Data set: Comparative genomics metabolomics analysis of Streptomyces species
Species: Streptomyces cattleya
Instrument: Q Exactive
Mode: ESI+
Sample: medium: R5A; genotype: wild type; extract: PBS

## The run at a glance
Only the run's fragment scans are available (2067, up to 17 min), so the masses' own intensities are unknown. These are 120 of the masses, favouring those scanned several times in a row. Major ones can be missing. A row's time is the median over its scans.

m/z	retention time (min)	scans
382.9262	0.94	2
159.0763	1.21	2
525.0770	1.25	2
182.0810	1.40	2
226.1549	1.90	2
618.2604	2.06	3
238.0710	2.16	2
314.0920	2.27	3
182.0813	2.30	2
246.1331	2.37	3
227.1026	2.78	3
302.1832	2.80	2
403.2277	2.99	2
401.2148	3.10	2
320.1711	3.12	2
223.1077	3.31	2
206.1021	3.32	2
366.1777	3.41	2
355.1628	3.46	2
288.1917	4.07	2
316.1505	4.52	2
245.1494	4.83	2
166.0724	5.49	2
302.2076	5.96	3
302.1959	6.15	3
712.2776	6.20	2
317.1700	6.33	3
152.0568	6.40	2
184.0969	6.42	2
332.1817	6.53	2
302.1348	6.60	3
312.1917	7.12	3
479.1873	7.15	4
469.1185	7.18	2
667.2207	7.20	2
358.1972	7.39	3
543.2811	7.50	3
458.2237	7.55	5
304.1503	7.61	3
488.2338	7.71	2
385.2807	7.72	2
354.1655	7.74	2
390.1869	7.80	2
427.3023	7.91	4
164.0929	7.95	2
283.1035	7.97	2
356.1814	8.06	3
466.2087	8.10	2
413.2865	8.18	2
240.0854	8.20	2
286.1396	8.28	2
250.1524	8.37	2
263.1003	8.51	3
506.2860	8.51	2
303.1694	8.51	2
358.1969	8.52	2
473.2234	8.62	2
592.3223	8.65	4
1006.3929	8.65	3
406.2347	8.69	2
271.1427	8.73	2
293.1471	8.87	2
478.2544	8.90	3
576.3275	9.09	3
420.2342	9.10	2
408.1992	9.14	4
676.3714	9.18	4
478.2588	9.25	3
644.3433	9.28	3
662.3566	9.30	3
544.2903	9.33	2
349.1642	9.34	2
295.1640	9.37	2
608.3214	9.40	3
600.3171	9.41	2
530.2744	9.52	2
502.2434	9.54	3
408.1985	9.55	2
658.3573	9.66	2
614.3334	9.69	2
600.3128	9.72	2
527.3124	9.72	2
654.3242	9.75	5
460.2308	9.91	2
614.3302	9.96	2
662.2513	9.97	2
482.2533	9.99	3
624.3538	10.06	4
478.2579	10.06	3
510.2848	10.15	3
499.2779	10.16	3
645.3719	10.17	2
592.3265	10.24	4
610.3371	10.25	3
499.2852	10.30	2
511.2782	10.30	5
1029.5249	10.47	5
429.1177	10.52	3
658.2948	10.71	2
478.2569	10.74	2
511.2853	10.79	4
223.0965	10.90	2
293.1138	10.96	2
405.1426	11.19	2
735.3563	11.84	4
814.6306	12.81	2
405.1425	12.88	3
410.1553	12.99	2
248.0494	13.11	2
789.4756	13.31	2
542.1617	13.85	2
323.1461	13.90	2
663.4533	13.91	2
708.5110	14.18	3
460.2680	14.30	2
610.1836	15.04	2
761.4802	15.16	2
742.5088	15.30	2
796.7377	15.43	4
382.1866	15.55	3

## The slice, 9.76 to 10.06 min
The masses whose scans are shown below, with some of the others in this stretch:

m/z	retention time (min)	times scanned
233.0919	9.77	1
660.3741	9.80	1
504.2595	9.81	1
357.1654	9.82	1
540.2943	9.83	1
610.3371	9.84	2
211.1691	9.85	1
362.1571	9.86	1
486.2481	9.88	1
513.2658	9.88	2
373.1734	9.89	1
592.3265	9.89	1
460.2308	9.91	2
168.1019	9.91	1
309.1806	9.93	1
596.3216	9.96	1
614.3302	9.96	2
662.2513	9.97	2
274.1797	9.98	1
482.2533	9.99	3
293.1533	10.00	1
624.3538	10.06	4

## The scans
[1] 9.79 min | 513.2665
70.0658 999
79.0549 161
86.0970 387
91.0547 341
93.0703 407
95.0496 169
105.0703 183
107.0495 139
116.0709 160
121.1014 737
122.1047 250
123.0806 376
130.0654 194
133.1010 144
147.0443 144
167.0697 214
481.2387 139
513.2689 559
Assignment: By mass alone: 133.1010 C10H13+, 130.0654 C9H8N+, 123.0806 C8H11O+, 121.1014 C9H13+, 116.0709 C5H10NO2+, 107.0495 C7H7O+, 105.0703 C8H9+, 95.0496 C6H7O+, 93.0703 C7H9+, 91.0547 C7H7+, 86.0970 C5H12N+, 79.0549 C6H7+, 70.0658 C4H8N+. Commonly read as 130.0654 (indole methylene), 91.0547 (benzyl or tropylium), 86.0970 (leucine or isoleucine immonium), though other structures fit. No confident formula. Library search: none.

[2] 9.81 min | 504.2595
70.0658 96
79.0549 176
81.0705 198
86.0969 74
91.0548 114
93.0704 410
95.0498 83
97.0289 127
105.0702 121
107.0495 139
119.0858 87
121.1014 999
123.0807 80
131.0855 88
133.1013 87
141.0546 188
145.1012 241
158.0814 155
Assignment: Ion formula probably C27H38NO8+. Estimated probability 0.77.
Fragment ions: m/z 158.0814 C7H12NO3+; m/z 145.1012 C11H13+; m/z 141.0546 C7H9O3+; m/z 133.1013 C10H13+; m/z 131.0855 C10H11+; m/z 123.0807 C8H11O+; m/z 121.1014 C9H13+; m/z 119.0858 C9H11+; m/z 107.0495 C7H7O+; m/z 105.0702 C8H9+; m/z 97.0289 C5H5O2+; m/z 95.0498 C6H7O+; m/z 93.0704 C7H9+; m/z 91.0548 C7H7+; m/z 86.0969 C5H12N+; m/z 81.0705 C6H9+; m/z 79.0549 C6H7+; m/z 70.0658 C4H8N+

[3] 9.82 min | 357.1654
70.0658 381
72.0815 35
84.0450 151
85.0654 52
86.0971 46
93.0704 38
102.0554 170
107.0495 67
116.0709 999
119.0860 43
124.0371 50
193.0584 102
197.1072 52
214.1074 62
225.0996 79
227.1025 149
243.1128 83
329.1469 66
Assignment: Likely formula C16H24N2O7 ([M+H]+, ion C16H25N2O7+). Estimated probability 0.81. Class: Carboxylic acids and derivatives.
Fragment ions: m/z 243.1128 C14H15N2O2+; m/z 227.1025 C10H15N2O4+; m/z 214.1074 C10H16NO4+; m/z 197.1072 C13H13N2+; m/z 119.0860 C9H11+; m/z 116.0709 C5H10NO2+; m/z 107.0495 C7H7O+; m/z 102.0554 C4H8NO2+; m/z 86.0971 C5H12N+; m/z 85.0654 C5H9O+; m/z 84.0450 C4H6NO+; m/z 70.0658 C4H8N+
Structure candidates for C16H24N2O7 [M+H]+, most likely first: 15% CCC(C)C(NC(=O)C1OC1C(=O)OC)C(=O)N1CCCC1C(=O)O; 85% something else

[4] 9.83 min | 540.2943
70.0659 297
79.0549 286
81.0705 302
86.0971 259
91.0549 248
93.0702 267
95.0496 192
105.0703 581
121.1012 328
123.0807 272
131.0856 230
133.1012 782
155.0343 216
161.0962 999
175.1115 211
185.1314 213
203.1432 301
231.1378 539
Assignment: By mass alone: 155.0343 C7H7O4+, 133.1012 C10H13+, 131.0856 C10H11+, 123.0807 C8H11O+, 121.1012 C9H13+, 105.0703 C8H9+, 95.0496 C6H7O+, 93.0702 C7H9+, 91.0549 C7H7+, 86.0971 C5H12N+, 81.0705 C6H9+, 79.0549 C6H7+. Commonly read as 91.0549 (benzyl or tropylium), 86.0971 (leucine or isoleucine immonium), though other structures fit. Tentative formulas, best first: C24H47NO10P+, score 0.21; C31H42NO7+, score 0.14. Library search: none.

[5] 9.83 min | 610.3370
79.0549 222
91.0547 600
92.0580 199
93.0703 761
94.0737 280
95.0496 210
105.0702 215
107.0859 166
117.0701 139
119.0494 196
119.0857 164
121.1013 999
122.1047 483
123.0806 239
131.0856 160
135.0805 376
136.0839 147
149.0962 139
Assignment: Ion formula probably C35H48NO8+. This scan alone may not settle the call. Estimated probability 0.75.
Fragment ions: m/z 149.0962 C10H13O+; m/z 135.0805 C9H11O+; m/z 131.0856 C10H11+; m/z 123.0806 C8H11O+; m/z 121.1013 C9H13+; m/z 119.0857 C9H11+; m/z 119.0494 C8H7O+; m/z 117.0701 C9H9+; m/z 107.0859 C8H11+; m/z 105.0702 C8H9+; m/z 95.0496 C6H7O+; m/z 93.0703 C7H9+; m/z 91.0547 C7H7+; m/z 79.0549 C6H7+

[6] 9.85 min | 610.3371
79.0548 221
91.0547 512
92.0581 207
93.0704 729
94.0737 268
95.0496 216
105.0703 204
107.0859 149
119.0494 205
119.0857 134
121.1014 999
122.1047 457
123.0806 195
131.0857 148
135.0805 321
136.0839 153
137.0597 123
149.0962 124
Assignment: Ion formula probably C35H48NO8+. This scan alone may not settle the call. Estimated probability 0.73.
Fragment ions: m/z 149.0962 C10H13O+; m/z 137.0597 C8H9O2+; m/z 135.0805 C9H11O+; m/z 131.0857 C10H11+; m/z 123.0806 C8H11O+; m/z 121.1014 C9H13+; m/z 119.0857 C9H11+; m/z 119.0494 C8H7O+; m/z 107.0859 C8H11+; m/z 105.0703 C8H9+; m/z 95.0496 C6H7O+; m/z 93.0704 C7H9+; m/z 91.0547 C7H7+; m/z 79.0548 C6H7+

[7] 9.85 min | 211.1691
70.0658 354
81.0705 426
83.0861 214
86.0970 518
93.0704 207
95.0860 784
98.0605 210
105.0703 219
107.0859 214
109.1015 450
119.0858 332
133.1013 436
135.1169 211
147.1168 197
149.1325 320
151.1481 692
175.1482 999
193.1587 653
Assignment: Neutral losses: H2O to 193.1587, 2 H2O to 175.1482, C2H4O2 to 151.1481. By mass alone: 151.1481 C11H19+, 149.1325 C11H17+, 135.1169 C10H15+, 109.1015 C8H13+, 107.0859 C8H11+, 95.0860 C7H11+, 93.0704 C7H9+, 83.0861 C6H11+, 81.0705 C6H9+. No confident formula. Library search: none.

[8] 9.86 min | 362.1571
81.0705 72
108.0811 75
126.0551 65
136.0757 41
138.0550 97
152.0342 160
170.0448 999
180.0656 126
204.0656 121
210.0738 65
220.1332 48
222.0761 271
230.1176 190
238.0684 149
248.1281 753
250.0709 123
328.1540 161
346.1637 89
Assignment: By mass alone: 138.0550 C7H8NO2+, 126.0551 C6H8NO2+, 108.0811 C7H10N+, 81.0705 C6H9+. No confident formula. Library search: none.

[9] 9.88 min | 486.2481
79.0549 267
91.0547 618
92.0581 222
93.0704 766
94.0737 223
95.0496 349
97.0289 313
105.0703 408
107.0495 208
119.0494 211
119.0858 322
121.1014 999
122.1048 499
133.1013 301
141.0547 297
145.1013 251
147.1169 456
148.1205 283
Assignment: Ion formula probably C27H36NO7+. This scan alone may not settle the call. Estimated probability 0.73.
Fragment ions: m/z 147.1169 C11H15+; m/z 145.1013 C11H13+; m/z 141.0547 C7H9O3+; m/z 133.1013 C10H13+; m/z 121.1014 C9H13+; m/z 119.0858 C9H11+; m/z 119.0494 C8H7O+; m/z 107.0495 C7H7O+; m/z 105.0703 C8H9+; m/z 97.0289 C5H5O2+; m/z 95.0496 C6H7O+; m/z 93.0704 C7H9+; m/z 91.0547 C7H7+; m/z 79.0549 C6H7+

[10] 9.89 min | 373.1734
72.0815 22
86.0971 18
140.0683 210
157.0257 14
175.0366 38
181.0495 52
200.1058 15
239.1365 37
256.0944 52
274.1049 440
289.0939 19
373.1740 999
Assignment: Likely formula C18H26N2O5 ([M+Na]+, ion C18H26N2NaO5+). Estimated probability 0.99. Class: Carboxylic acids and derivatives.
Fragment ions: m/z 373.1740 C18H26N2NaO5+ precursor; m/z 274.1049 C13H17NNaO4+; m/z 256.0944 C13H15NNaO3+; m/z 239.1365 C10H20N2NaO3+; m/z 181.0495 C9H9O4+; m/z 175.0366 C8H8NaO3+; m/z 140.0683 C5H11NNaO2+; m/z 72.0815 C4H10N+

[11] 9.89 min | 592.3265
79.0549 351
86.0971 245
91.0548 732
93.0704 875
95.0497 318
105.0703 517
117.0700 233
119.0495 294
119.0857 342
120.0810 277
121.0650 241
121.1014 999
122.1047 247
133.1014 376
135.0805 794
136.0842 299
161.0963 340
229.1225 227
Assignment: Tentative formulas, best first: C35H46NO7+, score 0.74. Assuming C35H46NO7+: assigned product ions: 229.1225 C15H17O2+, 161.0963 C11H13O+, 135.0805 C9H11O+, 133.1014 C10H13+, 121.1014 C9H13+, 121.0650 C8H9O+, 120.0810 C8H10N+, 119.0857 C9H11+, 119.0495 C8H7O+, 117.0700 C9H9+, 105.0703 C8H9+, 95.0497 C6H7O+, 93.0704 C7H9+, 91.0548 C7H7+, 86.0971 C5H12N+, 79.0549 C6H7+. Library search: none.

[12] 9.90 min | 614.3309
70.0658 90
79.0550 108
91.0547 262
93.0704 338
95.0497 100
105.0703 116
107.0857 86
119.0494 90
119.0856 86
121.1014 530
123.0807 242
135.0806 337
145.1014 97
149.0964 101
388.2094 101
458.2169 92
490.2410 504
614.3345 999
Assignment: By mass alone: 149.0964 C10H13O+, 145.1014 C11H13+, 135.0806 C9H11O+, 123.0807 C8H11O+, 121.1014 C9H13+, 119.0856 C9H11+, 107.0857 C8H11+, 105.0703 C8H9+, 95.0497 C6H7O+, 93.0704 C7H9+, 91.0547 C7H7+, 70.0658 C4H8N+. Commonly read as 91.0547 (benzyl or tropylium), 70.0658 (proline immonium), though other structures fit. Tentative formulas, best first: C27H53NO12P+, score 0.47. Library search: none.

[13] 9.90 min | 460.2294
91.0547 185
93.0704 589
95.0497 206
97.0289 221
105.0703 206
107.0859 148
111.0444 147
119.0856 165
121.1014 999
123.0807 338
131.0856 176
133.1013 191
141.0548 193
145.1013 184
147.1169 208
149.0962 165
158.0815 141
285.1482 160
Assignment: By mass alone: 158.0815 C7H12NO3+, 149.0962 C10H13O+, 147.1169 C11H15+, 145.1013 C11H13+, 141.0548 C7H9O3+, 133.1013 C10H13+, 131.0856 C10H11+, 123.0807 C8H11O+, 121.1014 C9H13+, 119.0856 C9H11+, 111.0444 C6H7O2+, 107.0859 C8H11+, 105.0703 C8H9+, 97.0289 C5H5O2+, 95.0497 C6H7O+, 93.0704 C7H9+, 91.0547 C7H7+. Commonly read as 91.0547 (benzyl or tropylium), though other structures fit. Tentative formulas, best first: C20H34N3O9+, score 0.24. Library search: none.

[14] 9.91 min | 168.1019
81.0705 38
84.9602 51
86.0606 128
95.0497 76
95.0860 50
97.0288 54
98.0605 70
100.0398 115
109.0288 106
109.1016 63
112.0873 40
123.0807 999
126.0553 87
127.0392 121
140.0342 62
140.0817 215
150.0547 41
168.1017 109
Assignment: Likely formula C9H13NO2 ([M+H]+, ion C9H14NO2+). Estimated probability 0.78.
Fragment ions: m/z 168.1017 C9H14NO2+ precursor; m/z 126.0553 C6H8NO2+; m/z 123.0807 C8H11O+; m/z 109.1016 C8H13+; m/z 109.0288 C6H5O2+; m/z 100.0398 C4H6NO2+; m/z 98.0605 C5H8NO+; m/z 97.0288 C5H5O2+; m/z 95.0860 C7H11+; m/z 95.0497 C6H7O+; m/z 86.0606 C4H8NO+

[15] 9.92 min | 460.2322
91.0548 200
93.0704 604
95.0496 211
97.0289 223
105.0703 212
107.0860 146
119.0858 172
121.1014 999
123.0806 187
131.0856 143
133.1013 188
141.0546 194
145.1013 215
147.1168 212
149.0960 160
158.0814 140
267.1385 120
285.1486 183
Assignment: Ion formula probably C25H34NO7+. Another ion of the same compound would help confirm this. Estimated probability 0.61.
Fragment ions: m/z 285.1486 C18H21O3+; m/z 267.1385 C18H19O2+; m/z 158.0814 C7H12NO3+; m/z 149.0960 C10H13O+; m/z 147.1168 C11H15+; m/z 145.1013 C11H13+; m/z 141.0546 C7H9O3+; m/z 133.1013 C10H13+; m/z 131.0856 C10H11+; m/z 123.0806 C8H11O+; m/z 121.1014 C9H13+; m/z 119.0858 C9H11+; m/z 107.0860 C8H11+; m/z 105.0703 C8H9+; m/z 97.0289 C5H5O2+; m/z 95.0496 C6H7O+; m/z 93.0704 C7H9+; m/z 91.0548 C7H7+

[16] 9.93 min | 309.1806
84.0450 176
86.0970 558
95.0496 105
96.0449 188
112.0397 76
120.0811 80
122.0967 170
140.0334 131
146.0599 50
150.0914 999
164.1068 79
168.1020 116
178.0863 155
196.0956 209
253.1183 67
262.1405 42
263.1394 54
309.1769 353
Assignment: Likely formula C16H24N2O4 ([M+H]+, ion C16H25N2O4+). Estimated probability 0.87. Class: Carboxylic acids and derivatives.
Fragment ions: m/z 263.1394 C14H19N2O3+; m/z 253.1183 C12H17N2O4+; m/z 178.0863 C10H12NO2+; m/z 168.1020 C9H14NO2+; m/z 164.1068 C10H14NO+; m/z 150.0914 C9H12NO+; m/z 146.0599 C9H8NO+; m/z 122.0967 C8H12N+; m/z 120.0811 C8H10N+; m/z 112.0397 C5H6NO2+; m/z 96.0449 C5H6NO+; m/z 95.0496 C6H7O+; m/z 86.0970 C5H12N+; m/z 84.0450 C4H6NO+

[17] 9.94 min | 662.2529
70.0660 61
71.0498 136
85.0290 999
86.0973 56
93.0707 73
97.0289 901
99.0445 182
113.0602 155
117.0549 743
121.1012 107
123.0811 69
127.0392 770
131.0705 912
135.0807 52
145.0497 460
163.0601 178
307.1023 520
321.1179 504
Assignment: Likely formula C25H40O19 ([M+NH4]+, ion C25H44NO19+). Estimated probability 0.99.
Fragment ions: m/z 321.1179 C13H21O9+; m/z 307.1023 C12H19O9+; m/z 163.0601 C6H11O5+; m/z 145.0497 C6H9O4+; m/z 135.0807 C9H11O+; m/z 131.0705 C6H11O3+; m/z 127.0392 C6H7O3+; m/z 123.0811 C8H11O+; m/z 121.1012 C9H13+; m/z 117.0549 C5H9O3+; m/z 113.0602 C6H9O2+; m/z 99.0445 C5H7O2+; m/z 97.0289 C5H5O2+; m/z 93.0707 C7H9+; m/z 85.0290 C4H5O2+; m/z 71.0498 C4H7O+

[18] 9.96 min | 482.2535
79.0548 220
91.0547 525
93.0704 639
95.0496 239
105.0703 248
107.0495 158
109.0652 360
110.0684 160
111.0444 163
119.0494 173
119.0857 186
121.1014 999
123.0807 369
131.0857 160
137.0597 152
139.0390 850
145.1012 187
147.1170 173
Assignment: Ion formula probably C28H36NO6+. Another ion of the same compound would help confirm this. Estimated probability 0.52.
Fragment ions: m/z 147.1170 C11H15+; m/z 145.1012 C11H13+; m/z 139.0390 C7H7O3+; m/z 137.0597 C8H9O2+; m/z 131.0857 C10H11+; m/z 123.0807 C8H11O+; m/z 121.1014 C9H13+; m/z 119.0857 C9H11+; m/z 119.0494 C8H7O+; m/z 111.0444 C6H7O2+; m/z 109.0652 C7H9O+; m/z 107.0495 C7H7O+; m/z 105.0703 C8H9+; m/z 95.0496 C6H7O+; m/z 93.0704 C7H9+; m/z 91.0547 C7H7+; m/z 79.0548 C6H7+

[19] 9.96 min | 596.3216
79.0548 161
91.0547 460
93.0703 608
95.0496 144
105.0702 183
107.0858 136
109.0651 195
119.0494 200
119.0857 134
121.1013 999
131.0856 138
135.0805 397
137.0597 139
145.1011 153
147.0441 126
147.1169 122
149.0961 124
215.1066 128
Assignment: Tentative formulas, best first: C34H46NO8+, score 0.80. Assuming C34H46NO8+: peaks explained: 215.1066 C14H15O2+, 149.0961 C10H13O+, 147.1169 C11H15+, 147.0441 C9H7O2+, 145.1011 C11H13+, 137.0597 C8H9O2+, 135.0805 C9H11O+, 131.0856 C10H11+, 121.1013 C9H13+, 119.0857 C9H11+, 119.0494 C8H7O+, 109.0651 C7H9O+, 107.0858 C8H11+, 105.0702 C8H9+, 95.0496 C6H7O+, 93.0703 C7H9+, 91.0547 C7H7+, 79.0548 C6H7+. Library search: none. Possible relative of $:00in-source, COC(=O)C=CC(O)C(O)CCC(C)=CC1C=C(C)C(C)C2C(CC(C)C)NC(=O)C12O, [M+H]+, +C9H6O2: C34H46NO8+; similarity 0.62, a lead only.

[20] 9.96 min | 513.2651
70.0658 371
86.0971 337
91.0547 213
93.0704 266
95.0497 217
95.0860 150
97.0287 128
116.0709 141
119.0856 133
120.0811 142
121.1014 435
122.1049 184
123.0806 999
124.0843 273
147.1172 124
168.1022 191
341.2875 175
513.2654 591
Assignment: Tentative formulas, best first: C21H41N2O12+, score 0.78. Top candidate: [M+H]+ of C21H40N2O12. Assuming C21H41N2O12+: assigned ions: 168.1022 C9H14NO2+, 147.1172 C11H15+, 123.0806 C8H11O+, 121.1014 C9H13+, 120.0811 C8H10N+, 119.0856 C9H11+, 116.0709 C5H10NO2+, 97.0287 C5H5O2+, 95.0860 C7H11+, 95.0497 C6H7O+, 93.0704 C7H9+, 91.0547 C7H7+, 86.0971 C5H12N+, 70.0658 C4H8N+. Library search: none.

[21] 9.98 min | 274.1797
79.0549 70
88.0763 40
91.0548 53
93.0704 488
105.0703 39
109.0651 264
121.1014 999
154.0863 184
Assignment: Likely formula C17H23NO2 ([M+H]+, ion C17H24NO2+). Estimated probability 0.75.
Fragment ions: m/z 154.0863 C8H12NO2+; m/z 121.1014 C9H13+; m/z 109.0651 C7H9O+; m/z 93.0704 C7H9+; m/z 91.0548 C7H7+; m/z 79.0549 C6H7+

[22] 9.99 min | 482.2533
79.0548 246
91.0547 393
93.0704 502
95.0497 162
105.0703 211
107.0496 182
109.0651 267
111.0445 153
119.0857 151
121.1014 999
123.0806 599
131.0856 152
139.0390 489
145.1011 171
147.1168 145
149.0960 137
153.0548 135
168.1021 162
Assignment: Tentative formulas, best first: C28H36NO6+, score 0.81. Assuming C28H36NO6+: peaks explained: 168.1021 C9H14NO2+, 153.0548 C8H9O3+, 149.0960 C10H13O+, 147.1168 C11H15+, 145.1011 C11H13+, 139.0390 C7H7O3+, 131.0856 C10H11+, 123.0806 C8H11O+, 121.1014 C9H13+, 119.0857 C9H11+, 111.0445 C6H7O2+, 109.0651 C7H9O+, 107.0496 C7H7O+, 105.0703 C8H9+, 95.0497 C6H7O+, 93.0704 C7H9+, 91.0547 C7H7+, 79.0548 C6H7+. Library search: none.

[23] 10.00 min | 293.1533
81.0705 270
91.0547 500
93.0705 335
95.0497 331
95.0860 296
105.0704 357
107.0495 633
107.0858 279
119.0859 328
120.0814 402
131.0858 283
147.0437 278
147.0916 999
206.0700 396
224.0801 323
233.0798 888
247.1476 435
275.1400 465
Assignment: Neutral losses: CH2O2 to 247.1476. By mass alone: 147.0916 C9H11N2+, 131.0858 C10H11+, 120.0814 C8H10N+, 119.0859 C9H11+, 107.0858 C8H11+, 107.0495 C7H7O+, 105.0704 C8H9+, 95.0860 C7H11+, 95.0497 C6H7O+, 93.0705 C7H9+, 91.0547 C7H7+, 81.0705 C6H9+. Commonly read as 120.0814 (phenylalanine immonium), 91.0547 (benzyl or tropylium), though other structures fit. No confident formula. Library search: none.

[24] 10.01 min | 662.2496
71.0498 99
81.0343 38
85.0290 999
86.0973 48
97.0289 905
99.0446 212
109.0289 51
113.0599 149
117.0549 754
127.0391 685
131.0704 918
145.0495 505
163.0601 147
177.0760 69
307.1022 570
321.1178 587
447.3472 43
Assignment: The ion is C25H44NO19+. Estimated probability 0.99.
Fragment ions: m/z 321.1178 C13H21O9+; m/z 307.1022 C12H19O9+; m/z 177.0760 C7H13O5+; m/z 163.0601 C6H11O5+; m/z 145.0495 C6H9O4+; m/z 131.0704 C6H11O3+; m/z 127.0391 C6H7O3+; m/z 117.0549 C5H9O3+; m/z 113.0599 C6H9O2+; m/z 109.0289 C6H5O2+; m/z 99.0446 C5H7O2+; m/z 97.0289 C5H5O2+; m/z 85.0290 C4H5O2+; m/z 71.0498 C4H7O+

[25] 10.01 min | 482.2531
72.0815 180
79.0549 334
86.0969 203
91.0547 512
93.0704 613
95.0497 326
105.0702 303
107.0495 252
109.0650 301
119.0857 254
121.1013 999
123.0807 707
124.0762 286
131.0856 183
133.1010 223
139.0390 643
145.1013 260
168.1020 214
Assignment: Ion formula probably C28H36NO6+. Another ion of the same compound would help confirm this. Estimated probability 0.65.
Fragment ions: m/z 168.1020 C9H14NO2+; m/z 145.1013 C11H13+; m/z 139.0390 C7H7O3+; m/z 133.1010 C10H13+; m/z 131.0856 C10H11+; m/z 124.0762 C7H10NO+; m/z 123.0807 C8H11O+; m/z 121.1013 C9H13+; m/z 119.0857 C9H11+; m/z 109.0650 C7H9O+; m/z 107.0495 C7H7O+; m/z 105.0702 C8H9+; m/z 95.0497 C6H7O+; m/z 93.0704 C7H9+; m/z 91.0547 C7H7+; m/z 86.0969 C5H12N+; m/z 79.0549 C6H7+; m/z 72.0815 C4H10N+

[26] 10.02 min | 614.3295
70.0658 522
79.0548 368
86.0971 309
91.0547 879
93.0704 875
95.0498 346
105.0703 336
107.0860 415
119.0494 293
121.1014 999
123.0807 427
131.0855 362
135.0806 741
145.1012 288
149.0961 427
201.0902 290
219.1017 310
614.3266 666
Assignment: Tentative formulas, best first: C27H53NO12P+, score 0.59; C32H49NNaO9+, score 0.09. Assuming C27H53NO12P+: assigned product ions: 219.1017 C13H15O3+, 149.0961 C10H13O+, 145.1012 C11H13+, 135.0806 C9H11O+, 131.0855 C10H11+, 123.0807 C8H11O+, 121.1014 C9H13+, 119.0494 C8H7O+, 107.0860 C8H11+, 105.0703 C8H9+, 95.0498 C6H7O+, 93.0704 C7H9+, 91.0547 C7H7+, 86.0971 C5H12N+, 79.0548 C6H7+, 70.0658 C4H8N+. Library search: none.

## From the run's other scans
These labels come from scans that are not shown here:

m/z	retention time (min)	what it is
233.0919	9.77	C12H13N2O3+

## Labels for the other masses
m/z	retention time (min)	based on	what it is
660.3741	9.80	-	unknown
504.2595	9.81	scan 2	tentatively C27H38NO8+
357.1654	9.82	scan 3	probably C16H24N2O7 [M+H]+
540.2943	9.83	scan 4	unknown
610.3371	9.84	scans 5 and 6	tentatively C35H48NO8+
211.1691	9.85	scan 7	unknown
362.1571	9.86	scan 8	unknown
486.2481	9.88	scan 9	tentatively C27H36NO7+
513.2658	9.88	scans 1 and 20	unknown
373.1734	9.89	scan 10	probably C18H26N2O5 [M+Na]+
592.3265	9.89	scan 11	unknown
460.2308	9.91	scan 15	tentatively C25H34NO7+
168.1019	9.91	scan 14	probably C9H13NO2 [M+H]+
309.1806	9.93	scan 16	probably C16H24N2O4 [M+H]+
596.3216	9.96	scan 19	unknown
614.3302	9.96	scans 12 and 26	unknown
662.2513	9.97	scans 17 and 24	probably C25H40O19 [M+NH4]+
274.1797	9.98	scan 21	probably C17H23NO2 [M+H]+
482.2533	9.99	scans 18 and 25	tentatively C28H36NO6+
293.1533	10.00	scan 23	unknown
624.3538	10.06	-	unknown